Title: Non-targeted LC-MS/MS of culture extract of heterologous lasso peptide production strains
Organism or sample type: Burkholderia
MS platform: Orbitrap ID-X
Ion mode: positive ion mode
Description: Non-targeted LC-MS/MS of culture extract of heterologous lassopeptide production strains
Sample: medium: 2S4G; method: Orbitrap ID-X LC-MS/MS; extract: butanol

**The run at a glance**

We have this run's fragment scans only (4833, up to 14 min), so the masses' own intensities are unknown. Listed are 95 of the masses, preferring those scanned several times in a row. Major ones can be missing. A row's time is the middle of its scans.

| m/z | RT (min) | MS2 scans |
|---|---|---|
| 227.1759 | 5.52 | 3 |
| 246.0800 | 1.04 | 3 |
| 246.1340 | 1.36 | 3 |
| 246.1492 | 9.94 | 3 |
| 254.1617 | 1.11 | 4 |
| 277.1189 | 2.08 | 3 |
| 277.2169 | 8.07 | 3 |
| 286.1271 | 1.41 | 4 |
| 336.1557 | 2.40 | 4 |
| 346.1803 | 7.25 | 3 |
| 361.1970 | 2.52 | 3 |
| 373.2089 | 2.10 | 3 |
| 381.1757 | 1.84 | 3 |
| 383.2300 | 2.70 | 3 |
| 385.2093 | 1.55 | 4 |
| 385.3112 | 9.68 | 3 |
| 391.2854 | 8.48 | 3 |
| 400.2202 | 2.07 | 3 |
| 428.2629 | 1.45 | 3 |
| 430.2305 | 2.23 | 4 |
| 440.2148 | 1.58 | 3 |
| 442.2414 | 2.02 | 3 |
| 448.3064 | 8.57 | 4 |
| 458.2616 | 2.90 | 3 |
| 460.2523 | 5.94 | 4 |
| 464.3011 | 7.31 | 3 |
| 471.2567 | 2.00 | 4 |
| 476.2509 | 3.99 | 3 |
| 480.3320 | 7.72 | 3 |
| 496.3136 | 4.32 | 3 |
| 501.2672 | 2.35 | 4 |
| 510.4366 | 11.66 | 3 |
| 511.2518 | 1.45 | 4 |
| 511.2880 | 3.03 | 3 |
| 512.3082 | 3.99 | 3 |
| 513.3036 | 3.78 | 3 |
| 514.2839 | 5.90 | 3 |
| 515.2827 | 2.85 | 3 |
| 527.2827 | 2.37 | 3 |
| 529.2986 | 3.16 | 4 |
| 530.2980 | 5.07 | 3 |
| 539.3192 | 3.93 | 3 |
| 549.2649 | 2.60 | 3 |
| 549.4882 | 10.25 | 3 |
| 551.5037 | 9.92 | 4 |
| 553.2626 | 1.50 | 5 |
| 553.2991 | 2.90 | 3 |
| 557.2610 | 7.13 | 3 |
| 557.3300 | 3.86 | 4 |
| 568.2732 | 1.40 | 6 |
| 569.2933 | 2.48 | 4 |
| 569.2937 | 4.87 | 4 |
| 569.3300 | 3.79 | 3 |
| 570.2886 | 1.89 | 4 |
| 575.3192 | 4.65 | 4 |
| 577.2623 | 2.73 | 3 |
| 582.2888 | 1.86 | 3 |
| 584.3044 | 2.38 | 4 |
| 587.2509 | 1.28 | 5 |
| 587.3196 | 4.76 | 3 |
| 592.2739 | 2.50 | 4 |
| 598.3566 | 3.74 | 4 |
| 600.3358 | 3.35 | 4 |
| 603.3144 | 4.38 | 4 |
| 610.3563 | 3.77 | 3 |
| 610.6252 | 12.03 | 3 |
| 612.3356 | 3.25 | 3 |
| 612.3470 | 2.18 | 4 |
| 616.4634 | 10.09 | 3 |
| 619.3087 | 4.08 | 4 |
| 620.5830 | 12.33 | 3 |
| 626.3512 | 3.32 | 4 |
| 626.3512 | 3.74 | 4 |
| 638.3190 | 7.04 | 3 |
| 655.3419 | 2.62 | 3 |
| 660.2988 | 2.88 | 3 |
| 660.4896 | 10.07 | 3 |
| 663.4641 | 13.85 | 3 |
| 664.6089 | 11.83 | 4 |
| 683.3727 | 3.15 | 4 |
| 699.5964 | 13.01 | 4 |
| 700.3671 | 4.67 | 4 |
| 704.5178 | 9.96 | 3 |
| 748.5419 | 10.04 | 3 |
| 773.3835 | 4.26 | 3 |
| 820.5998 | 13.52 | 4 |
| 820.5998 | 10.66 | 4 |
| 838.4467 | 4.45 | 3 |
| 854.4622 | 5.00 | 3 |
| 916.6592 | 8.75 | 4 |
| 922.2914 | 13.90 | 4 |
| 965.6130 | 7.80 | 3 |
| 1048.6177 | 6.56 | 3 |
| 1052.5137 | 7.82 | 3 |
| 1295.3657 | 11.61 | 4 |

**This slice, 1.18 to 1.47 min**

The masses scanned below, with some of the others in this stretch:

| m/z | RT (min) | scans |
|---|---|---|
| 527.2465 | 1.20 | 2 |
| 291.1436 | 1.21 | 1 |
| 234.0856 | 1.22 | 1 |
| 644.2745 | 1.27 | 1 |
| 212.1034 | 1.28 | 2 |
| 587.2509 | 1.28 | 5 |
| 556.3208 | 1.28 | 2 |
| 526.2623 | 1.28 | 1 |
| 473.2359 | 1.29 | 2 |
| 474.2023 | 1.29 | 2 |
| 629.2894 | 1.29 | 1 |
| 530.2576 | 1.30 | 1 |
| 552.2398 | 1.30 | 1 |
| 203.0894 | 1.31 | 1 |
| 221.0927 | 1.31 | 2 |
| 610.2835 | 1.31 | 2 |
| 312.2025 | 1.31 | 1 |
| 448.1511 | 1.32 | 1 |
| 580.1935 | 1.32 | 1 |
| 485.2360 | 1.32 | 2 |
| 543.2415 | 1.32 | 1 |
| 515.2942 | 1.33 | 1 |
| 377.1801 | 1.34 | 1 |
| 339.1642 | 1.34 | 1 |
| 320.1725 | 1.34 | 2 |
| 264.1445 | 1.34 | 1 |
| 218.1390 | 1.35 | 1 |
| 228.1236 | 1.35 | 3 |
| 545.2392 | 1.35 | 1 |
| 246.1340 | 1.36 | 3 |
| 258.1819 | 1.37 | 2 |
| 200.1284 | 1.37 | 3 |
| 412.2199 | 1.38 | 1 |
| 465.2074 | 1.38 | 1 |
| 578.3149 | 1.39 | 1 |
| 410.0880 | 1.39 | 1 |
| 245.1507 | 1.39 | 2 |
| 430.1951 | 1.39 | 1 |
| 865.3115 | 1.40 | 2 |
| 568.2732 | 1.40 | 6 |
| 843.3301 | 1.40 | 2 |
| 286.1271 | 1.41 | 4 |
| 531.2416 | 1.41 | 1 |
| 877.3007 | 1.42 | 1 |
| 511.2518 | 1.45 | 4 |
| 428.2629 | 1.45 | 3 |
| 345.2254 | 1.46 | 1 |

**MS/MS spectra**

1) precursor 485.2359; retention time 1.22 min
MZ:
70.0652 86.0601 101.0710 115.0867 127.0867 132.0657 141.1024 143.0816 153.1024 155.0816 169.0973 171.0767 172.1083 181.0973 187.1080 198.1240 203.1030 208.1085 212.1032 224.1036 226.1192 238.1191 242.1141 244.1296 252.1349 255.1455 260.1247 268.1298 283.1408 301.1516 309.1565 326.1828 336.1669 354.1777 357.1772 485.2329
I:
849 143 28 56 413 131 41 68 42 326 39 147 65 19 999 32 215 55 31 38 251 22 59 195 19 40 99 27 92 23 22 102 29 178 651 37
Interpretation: Likely formula C20H32N6O8 ([M+H]+, ion C20H33N6O8+). Confidence 0.93.
Fragment ions:
70.0652 C4H8N+
86.0601 C4H8NO+
115.0867 C5H11N2O+
127.0867 C6H11N2O+
132.0657 C5H10NO3+
141.1024 C7H13N2O+
143.0816 C6H11N2O2+
153.1024 C8H13N2O+
155.0816 C7H11N2O2+
171.0767 C7H11N2O3+
172.1083 C7H14N3O2+
187.1080 C8H15N2O3+
203.1030 C8H15N2O4+
208.1085 C10H14N3O2+
226.1192 C10H16N3O3+
242.1141 C10H16N3O4+
244.1296 C10H18N3O4+
260.1247 C10H18N3O5+
283.1408 C12H19N4O4+
326.1828 C14H24N5O4+
354.1777 C15H24N5O5+
357.1772 C15H25N4O6+
485.2329 C20H33N6O8+ precursor

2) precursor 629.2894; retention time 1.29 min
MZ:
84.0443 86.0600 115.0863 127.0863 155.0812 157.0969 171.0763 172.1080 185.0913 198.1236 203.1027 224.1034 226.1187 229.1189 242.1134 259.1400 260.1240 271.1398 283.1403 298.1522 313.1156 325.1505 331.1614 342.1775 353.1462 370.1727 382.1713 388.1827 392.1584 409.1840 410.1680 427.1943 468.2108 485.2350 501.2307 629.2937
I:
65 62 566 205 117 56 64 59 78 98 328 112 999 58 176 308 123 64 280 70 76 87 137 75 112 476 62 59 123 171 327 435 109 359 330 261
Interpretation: Ion formula probably C25H41N8O11+. Confidence 0.57.
Fragment ions:
84.0443 C4H6NO+
86.0600 C4H8NO+
115.0863 C5H11N2O+
127.0863 C6H11N2O+
155.0812 C7H11N2O2+
157.0969 C7H13N2O2+
171.0763 C7H11N2O3+
172.1080 C7H14N3O2+
185.0913 C8H13N2O3+
198.1236 C9H16N3O2+
203.1027 C8H15N2O4+
224.1034 C10H14N3O3+
226.1187 C10H16N3O3+
242.1134 C10H16N3O4+
259.1400 C10H19N4O4+
260.1240 C10H18N3O5+
283.1403 C12H19N4O4+
342.1775 C14H24N5O5+
353.1462 C15H21N4O6+
370.1727 C15H24N5O6+
392.1584 C19H24N2O7+•
409.1840 C17H25N6O6+
410.1680 C17H24N5O7+
427.1943 C17H27N6O7+
485.2350 C20H33N6O8+
501.2307 C20H33N6O9+
629.2937 C25H41N8O11+ precursor

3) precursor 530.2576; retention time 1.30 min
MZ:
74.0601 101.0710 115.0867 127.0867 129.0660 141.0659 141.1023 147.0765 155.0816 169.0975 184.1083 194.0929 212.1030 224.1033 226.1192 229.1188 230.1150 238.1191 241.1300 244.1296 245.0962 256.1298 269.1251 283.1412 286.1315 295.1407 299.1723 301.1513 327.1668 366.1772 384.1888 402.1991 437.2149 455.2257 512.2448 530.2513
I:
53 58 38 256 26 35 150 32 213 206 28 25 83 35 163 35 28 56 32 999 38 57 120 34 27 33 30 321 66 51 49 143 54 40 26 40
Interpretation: Likely formula C21H35N7O9 ([M+H]+, ion C21H36N7O9+). Confidence 0.97.
Fragment ions:
74.0601 C3H8NO+
101.0710 C4H9N2O+
127.0867 C6H11N2O+
141.1023 C7H13N2O+
155.0816 C7H11N2O2+
169.0975 C8H13N2O2+
212.1030 C9H14N3O3+
226.1192 C10H16N3O3+
238.1191 C11H16N3O3+
244.1296 C10H18N3O4+
269.1251 C11H17N4O4+
301.1513 C12H21N4O5+
327.1668 C14H23N4O5+
384.1888 C16H26N5O6+
402.1991 C16H28N5O7+
437.2149 C19H29N6O6+ loss of C2H7NO3
455.2257 C19H31N6O7+ loss of C2H5NO2
530.2513 C21H36N7O9+ precursor

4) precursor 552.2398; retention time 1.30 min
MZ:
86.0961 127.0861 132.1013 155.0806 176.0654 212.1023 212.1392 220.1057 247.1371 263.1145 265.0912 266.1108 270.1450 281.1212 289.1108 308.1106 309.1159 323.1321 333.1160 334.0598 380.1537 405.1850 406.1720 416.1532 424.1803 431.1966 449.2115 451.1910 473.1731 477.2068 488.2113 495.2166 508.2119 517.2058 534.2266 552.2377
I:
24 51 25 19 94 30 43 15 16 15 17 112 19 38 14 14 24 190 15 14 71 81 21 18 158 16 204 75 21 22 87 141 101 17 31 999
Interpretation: Comes out with scan 3, and together they fit one molecule, C21H35N7O9, as [M+H]+ there and [M+Na]+ here. The ion is then C21H35N7NaO9+.
Fragment ions:
86.0961 C5H12N+
127.0861 C6H11N2O+
132.1013 C6H14NO2+
212.1023 C9H14N3O3+
212.1392 C10H18N3O2+
220.1057 C9H15N3NaO2+
247.1371 C7H20N4NaO4+
263.1145 C12H15N4O3+
266.1108 C10H17N3NaO4+
334.0598 C7H13N5NaO9+
406.1720 C18H24N5O6+
449.2115 C18H30N6NaO6+
451.1910 C17H28N6NaO7+
477.2068 C19H30N6NaO7+ loss of C2H5NO2
495.2166 C19H32N6NaO8+ loss of C2H3NO
508.2119 C19H31N7NaO8+ loss of C2H4O
534.2266 C21H33N7NaO8+ loss of H2O
552.2377 C21H35N7NaO9+ precursor

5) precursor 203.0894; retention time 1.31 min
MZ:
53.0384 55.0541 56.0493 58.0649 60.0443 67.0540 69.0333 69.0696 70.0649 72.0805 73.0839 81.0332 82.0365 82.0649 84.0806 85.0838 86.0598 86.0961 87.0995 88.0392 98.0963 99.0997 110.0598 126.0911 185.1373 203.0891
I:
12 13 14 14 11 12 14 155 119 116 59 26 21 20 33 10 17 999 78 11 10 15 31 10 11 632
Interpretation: Low-mass fragments fit 72.0805 C4H10N+, 70.0649 C4H8N+, 69.0696 C5H9+.

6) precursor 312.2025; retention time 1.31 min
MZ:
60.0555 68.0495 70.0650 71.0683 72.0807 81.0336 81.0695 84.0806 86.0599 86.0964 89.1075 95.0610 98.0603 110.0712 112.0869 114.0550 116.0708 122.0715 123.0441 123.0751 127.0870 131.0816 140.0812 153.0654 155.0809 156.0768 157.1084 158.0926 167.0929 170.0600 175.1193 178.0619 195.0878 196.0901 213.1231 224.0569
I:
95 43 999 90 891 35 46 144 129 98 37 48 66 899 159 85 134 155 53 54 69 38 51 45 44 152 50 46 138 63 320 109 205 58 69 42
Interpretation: Low-mass fragments fit 167.0929 C7H11N4O+, 157.1084 C6H13N4O+, 156.0768 C6H10N3O2+, 127.0870 C6H11N2O+, 122.0715 C6H8N3+, 112.0869 C5H10N3+, 110.0712 C5H8N3+, 98.0603 C5H8NO+, 86.0964 C5H12N+, 86.0599 C4H8NO+, 84.0806 C5H10N+, 72.0807 C4H10N+, 70.0650 C4H8N+. Commonly read as 110.0712 (histidine immonium), 70.0650 (proline immonium), though other structures fit.

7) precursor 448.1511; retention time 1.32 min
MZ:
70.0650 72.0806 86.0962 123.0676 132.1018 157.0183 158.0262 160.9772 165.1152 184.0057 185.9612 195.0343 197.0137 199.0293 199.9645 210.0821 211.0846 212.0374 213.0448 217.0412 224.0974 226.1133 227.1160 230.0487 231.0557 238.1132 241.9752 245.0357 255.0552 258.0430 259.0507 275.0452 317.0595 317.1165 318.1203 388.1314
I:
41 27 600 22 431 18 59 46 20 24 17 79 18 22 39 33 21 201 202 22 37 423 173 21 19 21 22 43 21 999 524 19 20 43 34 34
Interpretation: Low-mass fragments fit 132.1018 C6H14NO2+, 86.0962 C5H12N+. Commonly read as 86.0962 (leucine or isoleucine immonium), though other structures fit.

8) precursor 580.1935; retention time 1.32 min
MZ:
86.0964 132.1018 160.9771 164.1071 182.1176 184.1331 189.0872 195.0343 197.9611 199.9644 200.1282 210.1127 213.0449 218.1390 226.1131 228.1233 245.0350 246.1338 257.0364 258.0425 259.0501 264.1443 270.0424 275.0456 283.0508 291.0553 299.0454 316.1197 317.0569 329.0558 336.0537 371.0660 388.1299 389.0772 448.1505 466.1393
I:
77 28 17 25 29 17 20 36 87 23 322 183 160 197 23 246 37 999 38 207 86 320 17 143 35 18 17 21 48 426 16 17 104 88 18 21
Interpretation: Low-mass fragments fit 86.0964 C5H12N+. Ranked ion formulas (unconfirmed): C29H30N3O10+ 0.13.

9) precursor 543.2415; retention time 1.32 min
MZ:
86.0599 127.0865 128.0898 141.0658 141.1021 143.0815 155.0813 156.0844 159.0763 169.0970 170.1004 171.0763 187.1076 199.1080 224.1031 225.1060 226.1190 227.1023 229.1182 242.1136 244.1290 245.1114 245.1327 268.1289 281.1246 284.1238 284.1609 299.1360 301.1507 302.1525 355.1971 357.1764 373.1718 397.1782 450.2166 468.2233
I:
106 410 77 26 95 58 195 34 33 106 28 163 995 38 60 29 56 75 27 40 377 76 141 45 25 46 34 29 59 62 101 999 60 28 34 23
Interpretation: Likely formula C22H34N6O10 ([M+H]+, ion C22H35N6O10+). Confidence 0.89.
Fragment ions:
86.0599 C4H8NO+
127.0865 C6H11N2O+
141.1021 C7H13N2O+
143.0815 C6H11N2O2+
155.0813 C7H11N2O2+
169.0970 C8H13N2O2+
171.0763 C7H11N2O3+
187.1076 C8H15N2O3+
224.1031 C10H14N3O3+
226.1190 C10H16N3O3+
227.1023 C10H15N2O4+
242.1136 C10H16N3O4+
244.1290 C10H18N3O4+
268.1289 C12H18N3O4+
284.1238 C12H18N3O5+
373.1718 C15H25N4O7+

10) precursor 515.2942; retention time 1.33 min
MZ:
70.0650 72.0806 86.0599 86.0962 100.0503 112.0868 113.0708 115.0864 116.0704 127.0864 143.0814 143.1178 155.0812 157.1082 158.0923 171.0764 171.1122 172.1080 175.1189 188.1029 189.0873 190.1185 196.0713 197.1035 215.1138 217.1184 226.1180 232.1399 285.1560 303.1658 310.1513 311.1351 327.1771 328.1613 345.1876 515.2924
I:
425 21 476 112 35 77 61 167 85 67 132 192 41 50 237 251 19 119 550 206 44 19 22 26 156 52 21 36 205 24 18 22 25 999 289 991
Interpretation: Likely formula C21H38N8O7 ([M+H]+, ion C21H39N8O7+). Confidence 1.00.
Fragment ions:
70.0650 C4H8N+
86.0599 C4H8NO+
86.0962 C5H12N+
112.0868 C5H10N3+
113.0708 C5H9N2O+
115.0864 C5H11N2O+
116.0704 C5H10NO2+
127.0864 C6H11N2O+
143.0814 C6H11N2O2+
143.1178 C7H15N2O+
155.0812 C7H11N2O2+
157.1082 C6H13N4O+
158.0923 C6H12N3O2+
171.0764 C7H11N2O3+
172.1080 C7H14N3O2+
175.1189 C6H15N4O2+
188.1029 C7H14N3O3+
189.0873 C7H13N2O4+
215.1138 C8H15N4O3+
285.1560 C12H21N4O4+
328.1613 C13H22N5O5+
345.1876 C13H25N6O5+
515.2924 C21H39N8O7+ precursor

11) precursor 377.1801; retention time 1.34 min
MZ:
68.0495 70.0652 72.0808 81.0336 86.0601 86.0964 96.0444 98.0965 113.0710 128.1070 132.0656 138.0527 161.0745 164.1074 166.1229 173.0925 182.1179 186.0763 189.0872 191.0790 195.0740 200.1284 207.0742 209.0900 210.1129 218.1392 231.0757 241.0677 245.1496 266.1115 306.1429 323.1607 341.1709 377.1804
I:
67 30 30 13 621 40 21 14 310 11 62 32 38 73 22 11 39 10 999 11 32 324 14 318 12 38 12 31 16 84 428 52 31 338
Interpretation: [M+Na]+ of C16H26N4O5; a weak lead is CC(N)C(=O)N1CCCC1C(=O)NC(C)C(=O)N1CCCC1C(=O)O or something close to it. Another ion of the same compound would help confirm this. Confidence 0.67.
Fragment ions:
68.0495 C4H6N+
86.0601 C4H8NO+
86.0964 C5H12N+
113.0710 C5H9N2O+
132.0656 C5H10NO3+
164.1074 C10H14NO+
189.0872 C7H13N2O4+
200.1284 C10H18NO3+
209.0900 C8H14N2NaO3+
266.1115 C10H17N3NaO4+
306.1429 C13H21N3NaO4+ loss of C3H5NO
323.1607 C16H23N2O5+ loss of H3N2Na
377.1804 C16H26N4NaO5+ precursor

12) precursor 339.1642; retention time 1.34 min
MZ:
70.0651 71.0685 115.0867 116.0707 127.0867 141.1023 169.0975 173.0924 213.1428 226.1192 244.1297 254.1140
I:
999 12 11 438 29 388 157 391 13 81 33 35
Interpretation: Likely formula C13H24N4O5 ([M+Na]+, ion C13H24N4NaO5+). Another ion of the same compound would help confirm this. Confidence 0.71.
Fragment ions:
70.0651 C4H8N+
116.0707 C5H10NO2+
141.1023 C7H13N2O+
169.0975 C8H13N2O2+
173.0924 C7H13N2O3+
226.1192 C10H16N3O3+

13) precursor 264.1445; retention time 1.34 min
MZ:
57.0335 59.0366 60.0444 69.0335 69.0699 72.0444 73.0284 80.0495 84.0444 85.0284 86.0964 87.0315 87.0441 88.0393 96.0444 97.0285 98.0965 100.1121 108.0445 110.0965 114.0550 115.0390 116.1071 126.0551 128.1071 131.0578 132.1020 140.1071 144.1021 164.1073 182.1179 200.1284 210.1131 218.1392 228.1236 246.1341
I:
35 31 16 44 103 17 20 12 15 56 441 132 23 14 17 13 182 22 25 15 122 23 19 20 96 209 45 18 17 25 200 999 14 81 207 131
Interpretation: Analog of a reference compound (CC(C)(C)C(N)C(=O)OCC(=O)C(O)C(O)C(O)CO); mass difference -30.0106, -CH2O. So [M+H]+ of C11H21NO6. The scaffold is a hypothesis.
Fragment ions:
69.0699 C5H9+
85.0284 C4H5O2+
86.0964 C5H12N+
97.0285 C5H5O2+
98.0965 C6H12N+
116.1071 C6H14NO+
126.0551 C6H8NO2+
128.1071 C7H14NO+
132.1020 C6H14NO2+
140.1071 C8H14NO+
144.1021 C7H14NO2+
164.1073 C10H14NO+
182.1179 C10H16NO2+
200.1284 C10H18NO3+ loss of CH2O2 + H2O
210.1131 C11H16NO3+ loss of 3 H2O
218.1392 C10H20NO4+ loss of CH2O2
228.1236 C11H18NO4+ loss of 2 H2O
246.1341 C11H20NO5+ loss of H2O

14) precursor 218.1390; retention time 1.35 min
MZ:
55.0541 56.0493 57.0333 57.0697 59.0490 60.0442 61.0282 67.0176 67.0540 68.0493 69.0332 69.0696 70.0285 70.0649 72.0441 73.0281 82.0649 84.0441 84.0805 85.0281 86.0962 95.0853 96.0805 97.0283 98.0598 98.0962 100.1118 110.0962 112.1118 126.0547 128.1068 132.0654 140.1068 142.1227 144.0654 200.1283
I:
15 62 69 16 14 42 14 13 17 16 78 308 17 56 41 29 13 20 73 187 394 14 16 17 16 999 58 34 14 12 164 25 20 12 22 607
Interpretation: Composition C10H20NO4+; not identified further. Confidence 1.00.
Fragment ions:
56.0493 C3H6N+
57.0333 C3H5O+
60.0442 C2H6NO+
69.0332 C4H5O+
69.0696 C5H9+
70.0649 C4H8N+
72.0441 C3H6NO+
84.0805 C5H10N+
85.0281 C4H5O2+
86.0962 C5H12N+
98.0962 C6H12N+
100.1118 C6H14N+
128.1068 C7H14NO+ loss of C3H6O3
200.1283 C10H18NO3+ loss of H2O

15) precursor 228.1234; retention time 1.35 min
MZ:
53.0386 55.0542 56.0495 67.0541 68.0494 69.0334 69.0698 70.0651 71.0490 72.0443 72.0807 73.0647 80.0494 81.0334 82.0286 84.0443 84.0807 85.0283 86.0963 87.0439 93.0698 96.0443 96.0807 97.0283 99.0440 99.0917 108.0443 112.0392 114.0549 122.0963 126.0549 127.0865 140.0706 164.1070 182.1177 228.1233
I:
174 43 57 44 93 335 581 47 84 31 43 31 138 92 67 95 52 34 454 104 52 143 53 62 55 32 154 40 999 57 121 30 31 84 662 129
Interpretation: Comes out with scan 13, and the two masses fit one molecule, C11H21NO6, as [M+H]+ there and [M+H-2H2O]+ here. So this ion is probably C11H18NO4+.
Fragment ions:
53.0386 C4H5+
55.0542 C4H7+
56.0495 C3H6N+
67.0541 C5H7+
68.0494 C4H6N+
69.0334 C4H5O+
69.0698 C5H9+
70.0651 C4H8N+
71.0490 C4H7O+
72.0807 C4H10N+
80.0494 C5H6N+
81.0334 C5H5O+
82.0286 C4H4NO+
84.0443 C4H6NO+
84.0807 C5H10N+
86.0963 C5H12N+
87.0439 C4H7O2+
93.0698 C7H9+
96.0443 C5H6NO+
96.0807 C6H10N+
97.0283 C5H5O2+
99.0440 C5H7O2+
108.0443 C6H6NO+
112.0392 C5H6NO2+
114.0549 C5H8NO2+
122.0963 C8H12N+
126.0549 C6H8NO2+
164.1070 C10H14NO+ loss of CH2O2 + H2O
182.1177 C10H16NO2+ loss of CH2O2
228.1233 C11H18NO4+ precursor

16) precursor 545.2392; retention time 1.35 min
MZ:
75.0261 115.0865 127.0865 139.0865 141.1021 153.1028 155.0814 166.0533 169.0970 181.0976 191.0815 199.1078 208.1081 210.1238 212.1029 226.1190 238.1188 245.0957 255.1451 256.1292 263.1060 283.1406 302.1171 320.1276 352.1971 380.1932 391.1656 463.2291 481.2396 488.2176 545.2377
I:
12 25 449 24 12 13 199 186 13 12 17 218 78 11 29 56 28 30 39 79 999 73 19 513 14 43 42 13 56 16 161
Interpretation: Low-mass fragments fit 155.0814 C7H11N2O2+, 127.0865 C6H11N2O+.

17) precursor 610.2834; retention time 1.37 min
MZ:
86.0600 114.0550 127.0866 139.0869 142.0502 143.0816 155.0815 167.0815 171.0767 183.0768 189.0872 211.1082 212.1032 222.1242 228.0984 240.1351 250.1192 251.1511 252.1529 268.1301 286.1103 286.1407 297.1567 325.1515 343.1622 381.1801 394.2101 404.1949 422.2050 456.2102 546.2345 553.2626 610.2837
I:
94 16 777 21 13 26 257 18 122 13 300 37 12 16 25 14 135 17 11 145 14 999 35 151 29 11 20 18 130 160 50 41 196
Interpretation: [M+H]+ of C26H39N7O10; a weak lead is NCC(=O)N1CCCC1C(=O)N1CC(O)CC1C(=O)NCC(=O)N1CCCC1C(=O)N1CC(O)CC1C(=O)NCC(=O)O or something close to it. Confidence 0.62.
Fragment ions:
86.0600 C4H8NO+
127.0866 C6H11N2O+
155.0815 C7H11N2O2+
171.0767 C7H11N2O3+
189.0872 C7H13N2O4+
250.1192 C12H16N3O3+
325.1515 C14H21N4O5+
456.2102 C19H30N5O8+
553.2626 C24H37N6O9+ loss of C2H3NO
610.2837 C26H40N7O10+ precursor

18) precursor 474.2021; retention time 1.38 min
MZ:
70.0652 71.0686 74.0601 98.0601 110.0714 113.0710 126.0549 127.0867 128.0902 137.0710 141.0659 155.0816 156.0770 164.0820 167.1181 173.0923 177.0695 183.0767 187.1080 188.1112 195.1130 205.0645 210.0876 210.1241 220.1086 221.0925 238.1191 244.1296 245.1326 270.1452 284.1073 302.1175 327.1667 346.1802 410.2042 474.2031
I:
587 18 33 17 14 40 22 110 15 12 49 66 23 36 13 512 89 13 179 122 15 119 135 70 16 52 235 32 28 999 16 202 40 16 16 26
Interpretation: Low-mass fragments fit 173.0923 C7H13N2O3+, 155.0816 C7H11N2O2+, 127.0867 C6H11N2O+, 70.0652 C4H8N+. Commonly read as 70.0652 (proline immonium), though other structures fit. Ranked ion formulas (unconfirmed): C19H32N5O7S+ 0.16.

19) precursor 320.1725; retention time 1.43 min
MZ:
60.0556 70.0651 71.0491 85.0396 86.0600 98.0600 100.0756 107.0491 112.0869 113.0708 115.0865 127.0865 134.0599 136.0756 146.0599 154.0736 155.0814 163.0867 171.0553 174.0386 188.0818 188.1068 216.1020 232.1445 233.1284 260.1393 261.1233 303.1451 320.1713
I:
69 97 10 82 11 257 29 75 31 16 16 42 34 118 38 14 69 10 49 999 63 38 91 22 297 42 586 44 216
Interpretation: Composition C15H22N5O3+; not identified further. Confidence 0.94.
Fragment ions:
70.0651 C4H8N+
85.0396 C3H5N2O+
98.0600 C5H8NO+
107.0491 C7H7O+
127.0865 C6H11N2O+
136.0756 C8H10NO+
155.0814 C7H11N2O2+
171.0553 C10H7N2O+
188.0818 C10H10N3O+
216.1020 C13H14NO2+
233.1284 C13H17N2O2+ loss of C2H5N3O
260.1393 C14H18N3O2+ loss of CH4N2O
261.1233 C14H17N2O3+ loss of CH5N3
303.1451 C15H19N4O3+ loss of NH3
320.1713 C15H22N5O3+ precursor

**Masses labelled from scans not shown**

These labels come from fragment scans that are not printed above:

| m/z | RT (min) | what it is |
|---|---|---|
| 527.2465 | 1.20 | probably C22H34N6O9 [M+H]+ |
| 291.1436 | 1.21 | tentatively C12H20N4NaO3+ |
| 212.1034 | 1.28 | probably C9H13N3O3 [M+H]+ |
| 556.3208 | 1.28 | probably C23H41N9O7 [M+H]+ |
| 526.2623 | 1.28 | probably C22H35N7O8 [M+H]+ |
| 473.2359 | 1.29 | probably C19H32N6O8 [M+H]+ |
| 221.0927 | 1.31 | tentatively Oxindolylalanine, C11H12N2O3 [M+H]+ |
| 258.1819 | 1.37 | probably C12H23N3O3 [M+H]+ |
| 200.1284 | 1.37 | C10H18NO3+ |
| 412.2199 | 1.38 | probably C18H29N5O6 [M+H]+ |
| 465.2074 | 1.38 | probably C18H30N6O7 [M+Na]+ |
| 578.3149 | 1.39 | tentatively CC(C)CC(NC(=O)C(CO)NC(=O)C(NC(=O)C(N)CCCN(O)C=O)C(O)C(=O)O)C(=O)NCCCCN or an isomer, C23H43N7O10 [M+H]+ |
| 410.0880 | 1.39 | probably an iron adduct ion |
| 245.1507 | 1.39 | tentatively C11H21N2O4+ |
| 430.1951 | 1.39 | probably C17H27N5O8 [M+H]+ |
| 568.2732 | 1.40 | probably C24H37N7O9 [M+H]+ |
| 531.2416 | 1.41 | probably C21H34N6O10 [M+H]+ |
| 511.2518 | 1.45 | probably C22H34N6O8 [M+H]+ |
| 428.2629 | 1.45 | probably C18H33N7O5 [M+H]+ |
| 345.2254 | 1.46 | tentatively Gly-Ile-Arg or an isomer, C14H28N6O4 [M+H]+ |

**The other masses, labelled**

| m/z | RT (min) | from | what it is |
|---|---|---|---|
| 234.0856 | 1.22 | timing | probably [M+Na]+ of the molecule that gives 212.1034 (C9H13N3O3) |
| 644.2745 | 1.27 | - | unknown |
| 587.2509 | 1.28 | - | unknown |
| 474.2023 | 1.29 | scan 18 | unknown |
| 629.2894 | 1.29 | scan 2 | tentatively C25H41N8O11+ |
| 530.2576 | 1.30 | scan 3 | probably C21H35N7O9 [M+H]+ |
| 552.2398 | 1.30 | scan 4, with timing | probably [M+Na]+ of the molecule that gives 530.2576 (C21H35N7O9) |
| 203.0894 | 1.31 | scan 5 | unknown |
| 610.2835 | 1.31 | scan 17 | tentatively NCC(=O)N1CCCC1C(=O)N1CC(O)CC1C(=O)NCC(=O)N1CCCC1C(=O)N1CC(O)CC1C(=O)NCC(=O)O or an isomer, C26H39N7O10 [M+H]+ |
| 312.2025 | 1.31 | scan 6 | unknown |
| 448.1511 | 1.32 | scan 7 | unknown |
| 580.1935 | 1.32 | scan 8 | unknown |
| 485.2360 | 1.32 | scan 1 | probably C20H32N6O8 [M+H]+ |
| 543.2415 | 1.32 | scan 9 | probably C22H34N6O10 [M+H]+ |
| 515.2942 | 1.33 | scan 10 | probably C21H38N8O7 [M+H]+ |
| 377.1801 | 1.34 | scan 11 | tentatively CC(N)C(=O)N1CCCC1C(=O)NC(C)C(=O)N1CCCC1C(=O)O or an isomer, C16H26N4O5 [M+Na]+ |
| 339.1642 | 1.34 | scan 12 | probably C13H24N4O5 [M+Na]+ |
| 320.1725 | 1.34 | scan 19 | C15H22N5O3+ |
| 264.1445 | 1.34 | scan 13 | probably C11H21NO6 [M+H]+ |
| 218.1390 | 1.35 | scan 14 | C10H20NO4+ |
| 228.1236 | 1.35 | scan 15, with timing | probably [M+H-2H2O]+ of the molecule that gives 264.1445 (C11H21NO6) |
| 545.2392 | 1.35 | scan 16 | unknown |
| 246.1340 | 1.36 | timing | probably [M+H-H2O]+ of the molecule that gives 264.1445 (C11H21NO6) |
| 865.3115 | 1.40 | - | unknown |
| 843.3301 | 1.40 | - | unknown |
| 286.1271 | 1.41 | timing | probably [M+Na]+ of the molecule that gives 264.1445 (C11H21NO6) |
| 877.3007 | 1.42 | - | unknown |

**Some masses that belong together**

- At 1.28 min, 2 masses probably come from one molecule, C9H13N3O3: 212.1034 [M+H]+ and 234.0856 [M+Na]+.
- At 1.30 min, 2 masses probably come from one molecule, C21H35N7O9: 530.2576 [M+H]+ and 552.2398 [M+Na]+.
- At 1.34 min, 4 masses probably come from one molecule, C11H21NO6: 264.1445 [M+H]+, 286.1271 [M+Na]+, 246.1340 [M+H-H2O]+ and 228.1236 [M+H-2H2O]+.